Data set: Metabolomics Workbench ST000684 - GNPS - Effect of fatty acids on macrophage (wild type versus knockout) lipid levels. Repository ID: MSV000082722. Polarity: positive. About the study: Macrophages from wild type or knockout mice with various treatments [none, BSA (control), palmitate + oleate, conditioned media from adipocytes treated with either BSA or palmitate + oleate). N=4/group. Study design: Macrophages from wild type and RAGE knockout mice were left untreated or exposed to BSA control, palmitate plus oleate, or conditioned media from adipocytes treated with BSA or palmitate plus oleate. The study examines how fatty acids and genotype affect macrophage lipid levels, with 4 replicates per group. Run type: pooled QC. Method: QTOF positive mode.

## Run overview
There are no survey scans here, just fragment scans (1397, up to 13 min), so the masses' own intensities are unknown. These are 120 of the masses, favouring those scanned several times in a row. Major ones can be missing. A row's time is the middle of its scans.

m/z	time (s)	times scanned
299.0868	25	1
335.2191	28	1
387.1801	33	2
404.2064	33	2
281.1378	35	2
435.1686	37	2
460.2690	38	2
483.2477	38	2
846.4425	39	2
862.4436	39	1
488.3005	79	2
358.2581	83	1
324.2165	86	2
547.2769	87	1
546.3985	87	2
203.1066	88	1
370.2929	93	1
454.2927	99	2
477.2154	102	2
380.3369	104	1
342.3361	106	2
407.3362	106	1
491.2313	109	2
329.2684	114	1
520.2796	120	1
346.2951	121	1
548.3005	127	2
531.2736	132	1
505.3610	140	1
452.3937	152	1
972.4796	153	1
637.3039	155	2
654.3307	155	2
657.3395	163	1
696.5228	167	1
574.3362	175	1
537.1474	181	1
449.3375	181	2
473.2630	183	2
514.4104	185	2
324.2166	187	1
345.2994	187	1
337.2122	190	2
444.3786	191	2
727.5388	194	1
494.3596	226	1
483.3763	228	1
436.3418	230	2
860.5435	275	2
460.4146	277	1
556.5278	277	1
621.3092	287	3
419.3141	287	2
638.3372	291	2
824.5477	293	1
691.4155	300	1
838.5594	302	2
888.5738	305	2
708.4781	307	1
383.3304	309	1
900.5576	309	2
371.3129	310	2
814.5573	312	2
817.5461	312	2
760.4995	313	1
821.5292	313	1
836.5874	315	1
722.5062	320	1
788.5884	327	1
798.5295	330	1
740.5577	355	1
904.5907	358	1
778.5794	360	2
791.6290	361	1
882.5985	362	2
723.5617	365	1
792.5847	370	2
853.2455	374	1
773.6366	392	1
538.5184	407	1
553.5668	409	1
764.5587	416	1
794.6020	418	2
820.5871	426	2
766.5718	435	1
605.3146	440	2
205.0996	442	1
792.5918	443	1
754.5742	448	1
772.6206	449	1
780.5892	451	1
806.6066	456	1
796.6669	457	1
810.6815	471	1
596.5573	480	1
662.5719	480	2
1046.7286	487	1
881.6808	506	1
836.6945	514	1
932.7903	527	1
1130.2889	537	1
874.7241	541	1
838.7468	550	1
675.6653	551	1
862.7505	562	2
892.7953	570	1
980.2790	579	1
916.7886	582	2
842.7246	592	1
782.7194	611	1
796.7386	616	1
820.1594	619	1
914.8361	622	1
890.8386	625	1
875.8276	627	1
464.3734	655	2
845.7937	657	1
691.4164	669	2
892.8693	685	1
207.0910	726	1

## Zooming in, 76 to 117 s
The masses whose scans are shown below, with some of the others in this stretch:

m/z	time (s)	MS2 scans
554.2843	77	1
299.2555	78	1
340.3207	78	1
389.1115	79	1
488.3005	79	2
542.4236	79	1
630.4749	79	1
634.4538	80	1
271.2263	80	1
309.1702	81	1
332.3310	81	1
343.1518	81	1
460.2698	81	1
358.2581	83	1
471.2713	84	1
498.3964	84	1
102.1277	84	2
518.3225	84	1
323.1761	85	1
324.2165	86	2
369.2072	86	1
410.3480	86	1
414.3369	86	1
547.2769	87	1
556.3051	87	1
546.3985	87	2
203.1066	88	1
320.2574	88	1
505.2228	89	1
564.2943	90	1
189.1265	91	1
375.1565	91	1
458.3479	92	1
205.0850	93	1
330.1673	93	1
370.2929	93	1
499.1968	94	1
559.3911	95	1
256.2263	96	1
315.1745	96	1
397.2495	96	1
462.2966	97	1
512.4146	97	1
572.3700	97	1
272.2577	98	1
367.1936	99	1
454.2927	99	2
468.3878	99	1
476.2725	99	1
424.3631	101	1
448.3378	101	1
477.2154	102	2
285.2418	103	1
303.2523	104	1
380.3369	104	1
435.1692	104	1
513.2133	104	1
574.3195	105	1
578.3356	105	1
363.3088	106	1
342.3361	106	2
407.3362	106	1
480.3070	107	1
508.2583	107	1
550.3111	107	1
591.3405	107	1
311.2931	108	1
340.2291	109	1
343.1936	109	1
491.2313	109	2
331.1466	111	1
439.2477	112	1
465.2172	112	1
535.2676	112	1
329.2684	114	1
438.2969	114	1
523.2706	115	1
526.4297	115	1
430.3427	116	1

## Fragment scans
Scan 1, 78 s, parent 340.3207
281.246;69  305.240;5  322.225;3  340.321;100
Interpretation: The ion is C21H42NO2+. This scan alone may not settle the call. Confidence 0.90.
Peak assignments:
281.246 = C18H33O2+
340.321 = C21H42NO2+ precursor

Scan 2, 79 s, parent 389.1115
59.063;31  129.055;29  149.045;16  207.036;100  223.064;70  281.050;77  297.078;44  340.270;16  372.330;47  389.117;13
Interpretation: Likely siloxane background ion. Confidence 0.95.

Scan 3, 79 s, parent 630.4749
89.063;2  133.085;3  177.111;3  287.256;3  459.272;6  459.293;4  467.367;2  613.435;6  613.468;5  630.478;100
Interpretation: Ion formula probably C31H68NO11+. This scan alone may not settle the call.

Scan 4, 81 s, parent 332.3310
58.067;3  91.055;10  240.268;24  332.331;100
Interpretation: Benzyl-dimethyl-tetradecylammonium, CCCCCCCCCCCCCC[N+](C)(C)Cc1ccccc1 or a close isomer (C23H42N, [M]+). Confidence 0.97.
Peak assignments:
91.055 = C7H7+
240.268 = C16H34N+
332.331 = C23H42N+ precursor

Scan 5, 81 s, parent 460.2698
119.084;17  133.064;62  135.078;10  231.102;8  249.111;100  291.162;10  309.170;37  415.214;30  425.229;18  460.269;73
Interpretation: C26H38NO6+; most likely C26H34O6 as [M+NH4]+. No structure assigned. Confidence 0.80.
Peak assignments:
119.084 = C9H11+
133.064 = C9H9O+
231.102 = C14H15O3+
249.111 = C14H17O4+
309.170 = C17H25O5+
425.229 = C26H33O5+
460.269 = C26H38NO6+ precursor

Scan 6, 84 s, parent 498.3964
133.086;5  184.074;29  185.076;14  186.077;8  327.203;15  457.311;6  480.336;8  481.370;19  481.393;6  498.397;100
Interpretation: Mass differences fit NH3 to 481.370. Low-mass fragments fit 133.086 C6H13O3+. Possible markers: 133.086 (polyethylene glycol unit). Formula: undetermined. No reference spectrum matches.

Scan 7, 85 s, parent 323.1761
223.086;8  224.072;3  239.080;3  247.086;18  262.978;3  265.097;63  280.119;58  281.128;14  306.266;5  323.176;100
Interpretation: Formula C20H22N2O2, ion [M+H]+. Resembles 1,4-Bis(N-isopropylamino)anthraquinone (CC(C)Nc1ccc(NC(C)C)c2c1C(=O)c1ccccc1C2=O) but not peak for peak; possibly an isomer.
Peak assignments:
223.086 = C14H11N2O+
239.080 = C14H11N2O2+
265.097 = C16H13N2O2+
280.119 = C17H16N2O2+•
281.128 = C17H17N2O2+
323.176 = C20H23N2O2+ precursor

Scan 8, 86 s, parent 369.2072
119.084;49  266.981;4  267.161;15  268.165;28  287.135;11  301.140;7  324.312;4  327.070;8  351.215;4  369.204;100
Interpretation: Formula: undetermined. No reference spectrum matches.

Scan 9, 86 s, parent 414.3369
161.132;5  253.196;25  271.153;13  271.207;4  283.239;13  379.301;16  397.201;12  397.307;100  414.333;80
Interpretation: The ion is C27H44NO2+. Confidence 0.97.
Peak assignments:
161.132 = C12H17+
253.196 = C19H25+
271.207 = C19H27O+
379.301 = C27H39O+
397.307 = C27H41O2+
414.333 = C27H44NO2+ precursor

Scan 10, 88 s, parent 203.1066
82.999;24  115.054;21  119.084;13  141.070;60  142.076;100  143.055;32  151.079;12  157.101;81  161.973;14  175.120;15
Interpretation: Mass differences fit CH2O2 to 157.101. Low-mass fragments fit 157.101 C12H13+, 141.070 C11H9+, 115.054 C9H7+. Formula: undetermined. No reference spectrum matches.

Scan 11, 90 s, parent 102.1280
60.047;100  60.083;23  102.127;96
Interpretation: Ion formula probably C6H16N+.

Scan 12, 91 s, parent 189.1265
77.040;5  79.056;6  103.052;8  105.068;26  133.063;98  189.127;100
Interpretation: Ion formula probably C13H17O+. This spectrum alone may not be enough to confirm it.

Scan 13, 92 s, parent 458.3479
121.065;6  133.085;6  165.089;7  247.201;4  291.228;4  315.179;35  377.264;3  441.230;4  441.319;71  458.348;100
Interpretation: Mass differences fit NH3 to 441.319. Formula: undetermined. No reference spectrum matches.

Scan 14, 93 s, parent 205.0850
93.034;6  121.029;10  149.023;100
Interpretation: The ion is C12H13O3+. Confidence 1.00. Class: Benzene and substituted derivatives.
Peak assignments:
93.034 = C6H5O+
121.029 = C7H5O2+
149.023 = C8H5O3+

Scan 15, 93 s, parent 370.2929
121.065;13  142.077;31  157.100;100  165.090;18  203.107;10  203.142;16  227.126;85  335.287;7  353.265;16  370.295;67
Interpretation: C21H40NO4+; most likely C21H36O4 as [M+NH4]+. No structure assigned. Confidence 0.97.
Peak assignments:
121.065 = C8H9O+
142.077 = C11H10+•
157.100 = C12H13+
165.090 = C10H13O2+
203.107 = C13H15O2+
203.142 = C14H19O+
227.126 = C12H19O4+
370.295 = C21H40NO4+ precursor
Chance of each structure for C21H36O4 [M+NH4]+:
0.38 CCCCCCC(C)(C)c1ccc(OCCOCCOCCO)cc1
0.62 something else

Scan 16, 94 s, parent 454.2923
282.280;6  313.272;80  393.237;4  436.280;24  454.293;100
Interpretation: LPE 16:0, C21H44NO7P, [M+H]+; lysophosphatidylethanolamine by its class-specific fragments.
Peak assignments:
282.280 = C18H36NO+
313.272 = C19H37O3+
393.237 = C19H38O6P+
436.280 = C21H43NO6P+
454.293 = C21H45NO7P+ precursor

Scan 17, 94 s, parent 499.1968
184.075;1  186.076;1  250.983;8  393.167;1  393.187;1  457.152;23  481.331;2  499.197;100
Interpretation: Ion formula probably C22H38NaO7P2+. Another ion of the same compound would help confirm this. Confidence 0.71.
Peak assignments:
250.983 = C5H10NaO6P2+
457.152 = C19H32NaO7P2+
499.197 = C22H38NaO7P2+ precursor

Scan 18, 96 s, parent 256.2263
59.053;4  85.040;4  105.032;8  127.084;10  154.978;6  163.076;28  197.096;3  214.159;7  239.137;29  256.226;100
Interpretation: Formula: undetermined. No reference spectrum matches.

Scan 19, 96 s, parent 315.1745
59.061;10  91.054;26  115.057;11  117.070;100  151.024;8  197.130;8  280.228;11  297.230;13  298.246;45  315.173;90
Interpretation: Ion formula probably C23H23O+. This scan alone may not settle the call. Confidence 0.75.
Peak assignments:
91.054 = C7H7+
117.070 = C9H9+
315.173 = C23H23O+ precursor

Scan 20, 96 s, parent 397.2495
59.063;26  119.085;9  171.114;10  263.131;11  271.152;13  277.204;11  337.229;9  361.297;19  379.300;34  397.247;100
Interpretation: Mass differences fit C2H4O2 to 337.229. Low-mass fragments fit 119.085 C9H11+. Formula: undetermined. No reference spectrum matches.

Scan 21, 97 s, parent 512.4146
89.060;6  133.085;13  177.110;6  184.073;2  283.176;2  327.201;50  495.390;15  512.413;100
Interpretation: C26H58NO8+; most likely C26H54O8 as [M+NH4]+. No structure assigned. Confidence 0.97.
Peak assignments:
89.060 = C4H9O2+
133.085 = C6H13O3+
283.176 = C12H27O7+
327.201 = C14H31O8+
495.390 = C26H55O8+
512.413 = C26H58NO8+ precursor
Chance of each structure for C26H54O8 [M+NH4]+:
0.18 Dodecylheptaglycol, CCCCCCCCCCCCOCCOCCOCCOCCOCCOCCOCCO
0.07 CCCCCCCCCCC(C)OCCOCCOCCOCCOCCOCCOCCO (in silico)
0.06 CCCCCCCC(CCCC)OCCOCCOCCOCCOCCOCCOCCO
0.69 something else

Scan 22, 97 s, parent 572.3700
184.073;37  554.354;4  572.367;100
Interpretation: Ion formula probably C30H55NO7P+. Confidence 0.65. Class: Glycerophospholipids.
Peak assignments:
184.073 = C5H15NO4P+
572.367 = C30H55NO7P+ precursor

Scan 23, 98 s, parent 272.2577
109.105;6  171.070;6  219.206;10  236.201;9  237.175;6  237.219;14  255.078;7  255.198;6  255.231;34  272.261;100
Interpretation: Mass differences fit NH3 to 255.231, H2O + NH3 to 237.219. Formula: undetermined. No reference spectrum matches.

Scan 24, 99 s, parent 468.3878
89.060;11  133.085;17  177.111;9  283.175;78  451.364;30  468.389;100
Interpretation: [M+NH4]+ of C24H50O7; a weak lead is Hexaethylene glycol monododecyl ether, CCCCCCCCCCCCOCCOCCOCCOCCOCCOCCO or something close to it. Confidence 0.51. Class: Organooxygen compounds.
Peak assignments:
283.175 = C12H27O7+
451.364 = C24H51O7+
468.389 = C24H54NO7+ precursor
Chance of each structure for C24H50O7 [M+NH4]+:
0.36 Hexaethylene glycol monododecyl ether, CCCCCCCCCCCCOCCOCCOCCOCCOCCOCCO
0.04 CCCCCCCCCCC(C)OCCOCCOCCOCCOCCOCCO (in silico)
0.03 CCCCCCCC(CCCC)OCCOCCOCCOCCOCCOCCO
0.57 something else

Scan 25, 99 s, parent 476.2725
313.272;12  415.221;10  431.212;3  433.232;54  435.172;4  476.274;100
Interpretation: Comes out with scan 16, and together they fit one molecule, C21H44NO7P, as [M+H]+ there and [M+Na]+ here. [M+Na]+ of C21H44NO7P. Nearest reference: LPE 16:0; the fit is partial.
Peak assignments:
313.272 = C19H37O3+
415.221 = C19H37NaO6P+
433.232 = C19H39NaO7P+
476.274 = C21H44NNaO7P+ precursor

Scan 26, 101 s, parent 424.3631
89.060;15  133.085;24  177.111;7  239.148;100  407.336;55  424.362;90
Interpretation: Laureth-5, CCCCCCCCCCCCOCCOCCOCCOCCOCCO or a close isomer (C22H46O6, [M+NH4]+). Confidence 0.95.
Peak assignments:
239.148 = C10H23O6+
407.336 = C22H47O6+
424.362 = C22H50NO6+ precursor
Chance of each structure for C22H46O6 [M+NH4]+:
0.46 Laureth-5, CCCCCCCCCCCCOCCOCCOCCOCCOCCO
0.04 CCCCCCCCCCC(C)OCCOCCOCCOCCOCCO
0.50 something else

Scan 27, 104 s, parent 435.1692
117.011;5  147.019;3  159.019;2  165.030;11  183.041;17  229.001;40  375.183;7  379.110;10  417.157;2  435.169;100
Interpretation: C19H33O7P2+; most likely C19H32O7P2 as [M+H]+. No structure assigned. Confidence 0.80.
Peak assignments:
147.019 = C5H8O3P+
159.019 = C6H8O3P+
165.030 = C5H10O4P+
229.001 = C5H11O6P2+
417.157 = C19H31O6P2+
435.169 = C19H33O7P2+ precursor
Chance of each structure for C19H32O7P2 [M+H]+:
0.18 CC(C)(C)c1ccc(OP2OCC(CO)(COP(O)O)CO2)c(C(C)(C)C)c1 (in silico)
0.82 something else

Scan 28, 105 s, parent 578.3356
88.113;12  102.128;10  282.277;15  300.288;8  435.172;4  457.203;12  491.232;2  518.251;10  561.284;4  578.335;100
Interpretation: Low-mass fragments fit 102.128 C6H16N+, 88.113 C5H14N+. Formula: undetermined. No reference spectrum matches.

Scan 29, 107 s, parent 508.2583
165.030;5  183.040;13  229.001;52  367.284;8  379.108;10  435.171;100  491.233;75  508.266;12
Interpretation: Ion formula probably C23H44NO7P2+. Confidence 0.57.
Peak assignments:
165.030 = C5H10O4P+
229.001 = C5H11O6P2+
367.284 = C22H39O4+
379.108 = C15H25O7P2+
435.171 = C19H33O7P2+
491.233 = C23H41O7P2+

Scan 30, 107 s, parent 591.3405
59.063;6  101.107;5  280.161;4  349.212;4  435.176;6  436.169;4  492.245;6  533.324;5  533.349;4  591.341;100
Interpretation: Low-mass fragments fit 101.107 C5H13N2+. Formula: undetermined. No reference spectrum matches.

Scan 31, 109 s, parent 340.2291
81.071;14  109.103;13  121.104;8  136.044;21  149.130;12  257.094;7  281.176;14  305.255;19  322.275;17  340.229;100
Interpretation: Ion formula probably C19H34NO2S+. This scan alone may not settle the call.

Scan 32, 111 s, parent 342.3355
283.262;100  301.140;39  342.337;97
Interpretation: [M]+ of C21H44NO2; a weak lead is hexadecanoylcholine, CCCCCCCCCCCCCCCC(=O)OCC[N+](C)(C)C or something close to it. Confidence 0.53.
Peak assignments:
283.262 = C18H35O2+
342.337 = C21H44NO2+ precursor

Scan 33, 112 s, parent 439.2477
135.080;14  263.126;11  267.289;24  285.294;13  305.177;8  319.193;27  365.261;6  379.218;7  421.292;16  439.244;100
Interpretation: Formula: undetermined. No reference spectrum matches.

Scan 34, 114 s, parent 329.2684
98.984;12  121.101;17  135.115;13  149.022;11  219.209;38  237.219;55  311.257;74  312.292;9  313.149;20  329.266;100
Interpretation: C19H37O4+; most likely C19H36O4 as [M+H]+. No structure assigned. Confidence 0.94.
Peak assignments:
121.101 = C9H13+
219.209 = C16H27+
237.219 = C16H29O+
311.257 = C19H35O3+
329.266 = C19H37O4+ precursor

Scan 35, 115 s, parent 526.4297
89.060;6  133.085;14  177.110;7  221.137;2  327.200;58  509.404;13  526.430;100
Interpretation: C27H60NO8+; most likely C27H56O8 as [M+NH4]+. No structure assigned. Confidence 0.92. Class: Organooxygen compounds.
Peak assignments:
327.200 = C14H31O8+
509.404 = C27H57O8+
526.430 = C27H60NO8+ precursor

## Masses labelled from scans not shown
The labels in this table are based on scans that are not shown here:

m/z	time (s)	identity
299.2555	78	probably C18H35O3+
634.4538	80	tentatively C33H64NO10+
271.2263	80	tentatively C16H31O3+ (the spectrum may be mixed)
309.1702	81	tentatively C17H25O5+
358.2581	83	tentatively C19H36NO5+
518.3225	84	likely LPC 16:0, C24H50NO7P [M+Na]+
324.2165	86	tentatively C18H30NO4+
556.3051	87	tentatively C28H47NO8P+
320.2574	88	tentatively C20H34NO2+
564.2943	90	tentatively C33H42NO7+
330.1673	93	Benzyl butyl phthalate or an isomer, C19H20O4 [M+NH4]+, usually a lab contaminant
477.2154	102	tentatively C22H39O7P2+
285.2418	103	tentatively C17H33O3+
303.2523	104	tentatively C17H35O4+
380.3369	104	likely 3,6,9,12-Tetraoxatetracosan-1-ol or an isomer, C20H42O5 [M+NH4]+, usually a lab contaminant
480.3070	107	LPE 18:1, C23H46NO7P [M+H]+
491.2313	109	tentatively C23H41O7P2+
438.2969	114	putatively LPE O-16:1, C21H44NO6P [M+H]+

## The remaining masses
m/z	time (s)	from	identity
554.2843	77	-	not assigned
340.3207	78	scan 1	probably C21H42NO2+
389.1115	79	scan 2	probably a siloxane background ion
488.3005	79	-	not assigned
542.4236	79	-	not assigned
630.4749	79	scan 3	tentatively C31H68NO11+
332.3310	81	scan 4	Benzyl-dimethyl-tetradecylammonium or an isomer, C23H42N [M]+, usually a lab contaminant
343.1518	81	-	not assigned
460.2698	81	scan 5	probably C26H34O6 [M+NH4]+
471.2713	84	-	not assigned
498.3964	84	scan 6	not assigned
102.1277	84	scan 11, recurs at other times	tentatively C6H16N+ (perhaps background, or a peak's tail)
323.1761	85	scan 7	tentatively 1,4-Bis(N-isopropylamino)anthraquinone or an isomer, C20H22N2O2 [M+H]+, usually a lab contaminant
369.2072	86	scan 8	not assigned
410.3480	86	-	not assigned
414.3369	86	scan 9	C27H44NO2+
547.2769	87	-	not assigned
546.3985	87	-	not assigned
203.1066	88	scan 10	not assigned
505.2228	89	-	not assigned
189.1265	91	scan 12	tentatively C13H17O+
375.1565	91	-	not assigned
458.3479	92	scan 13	not assigned
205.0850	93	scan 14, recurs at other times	C12H13O3+ (perhaps background, or a peak's tail)
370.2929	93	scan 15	probably C21H36O4 [M+NH4]+
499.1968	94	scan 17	tentatively C22H38NaO7P2+
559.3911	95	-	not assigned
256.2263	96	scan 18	not assigned
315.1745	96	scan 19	tentatively C23H23O+
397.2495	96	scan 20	not assigned
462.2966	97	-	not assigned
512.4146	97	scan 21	probably C26H54O8 [M+NH4]+, in a PEG-type series, so probably a contaminant
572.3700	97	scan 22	tentatively C30H55NO7P+
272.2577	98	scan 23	not assigned
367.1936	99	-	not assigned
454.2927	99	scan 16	LPE 16:0, C21H44NO7P [M+H]+
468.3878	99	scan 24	tentatively Hexaethylene glycol monododecyl ether or an isomer, C24H50O7 [M+NH4]+, usually a lab contaminant
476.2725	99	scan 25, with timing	probably [M+Na]+ of the molecule that gives 454.2927 (LPE 16:0)
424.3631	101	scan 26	Laureth-5 or an isomer, C22H46O6 [M+NH4]+, usually a lab contaminant
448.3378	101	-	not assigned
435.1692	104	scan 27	probably C19H32O7P2 [M+H]+
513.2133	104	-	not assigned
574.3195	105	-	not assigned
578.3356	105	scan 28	not assigned
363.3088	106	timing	probably [M+H]+ of the molecule that gives 380.3369 (likely 3,6,9,12-Tetraoxatetracosan-1-ol or an isomer), usually a lab contaminant
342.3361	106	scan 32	tentatively hexadecanoylcholine or an isomer, C21H44NO2 [M]+
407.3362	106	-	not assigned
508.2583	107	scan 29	tentatively C23H44NO7P2+
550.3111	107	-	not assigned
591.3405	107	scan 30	not assigned
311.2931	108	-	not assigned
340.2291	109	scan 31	tentatively C19H34NO2S+
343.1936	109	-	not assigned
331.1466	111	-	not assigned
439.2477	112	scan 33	not assigned
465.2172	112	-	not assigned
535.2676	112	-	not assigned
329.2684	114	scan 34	probably C19H36O4 [M+H]+
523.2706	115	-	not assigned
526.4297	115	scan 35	probably C27H56O8 [M+NH4]+, in a PEG-type series, so probably a contaminant
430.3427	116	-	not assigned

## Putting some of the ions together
- At 99 s, 2 masses probably come from one molecule, LPE 16:0 (C21H44NO7P): 454.2927 [M+H]+ and 476.2725 [M+Na]+.
- At 104 s, 2 masses probably come from one molecule, likely 3,6,9,12-Tetraoxatetracosan-1-ol or an isomer (C20H42O5), usually a lab contaminant: 380.3369 [M+NH4]+ and 363.3088 [M+H]+.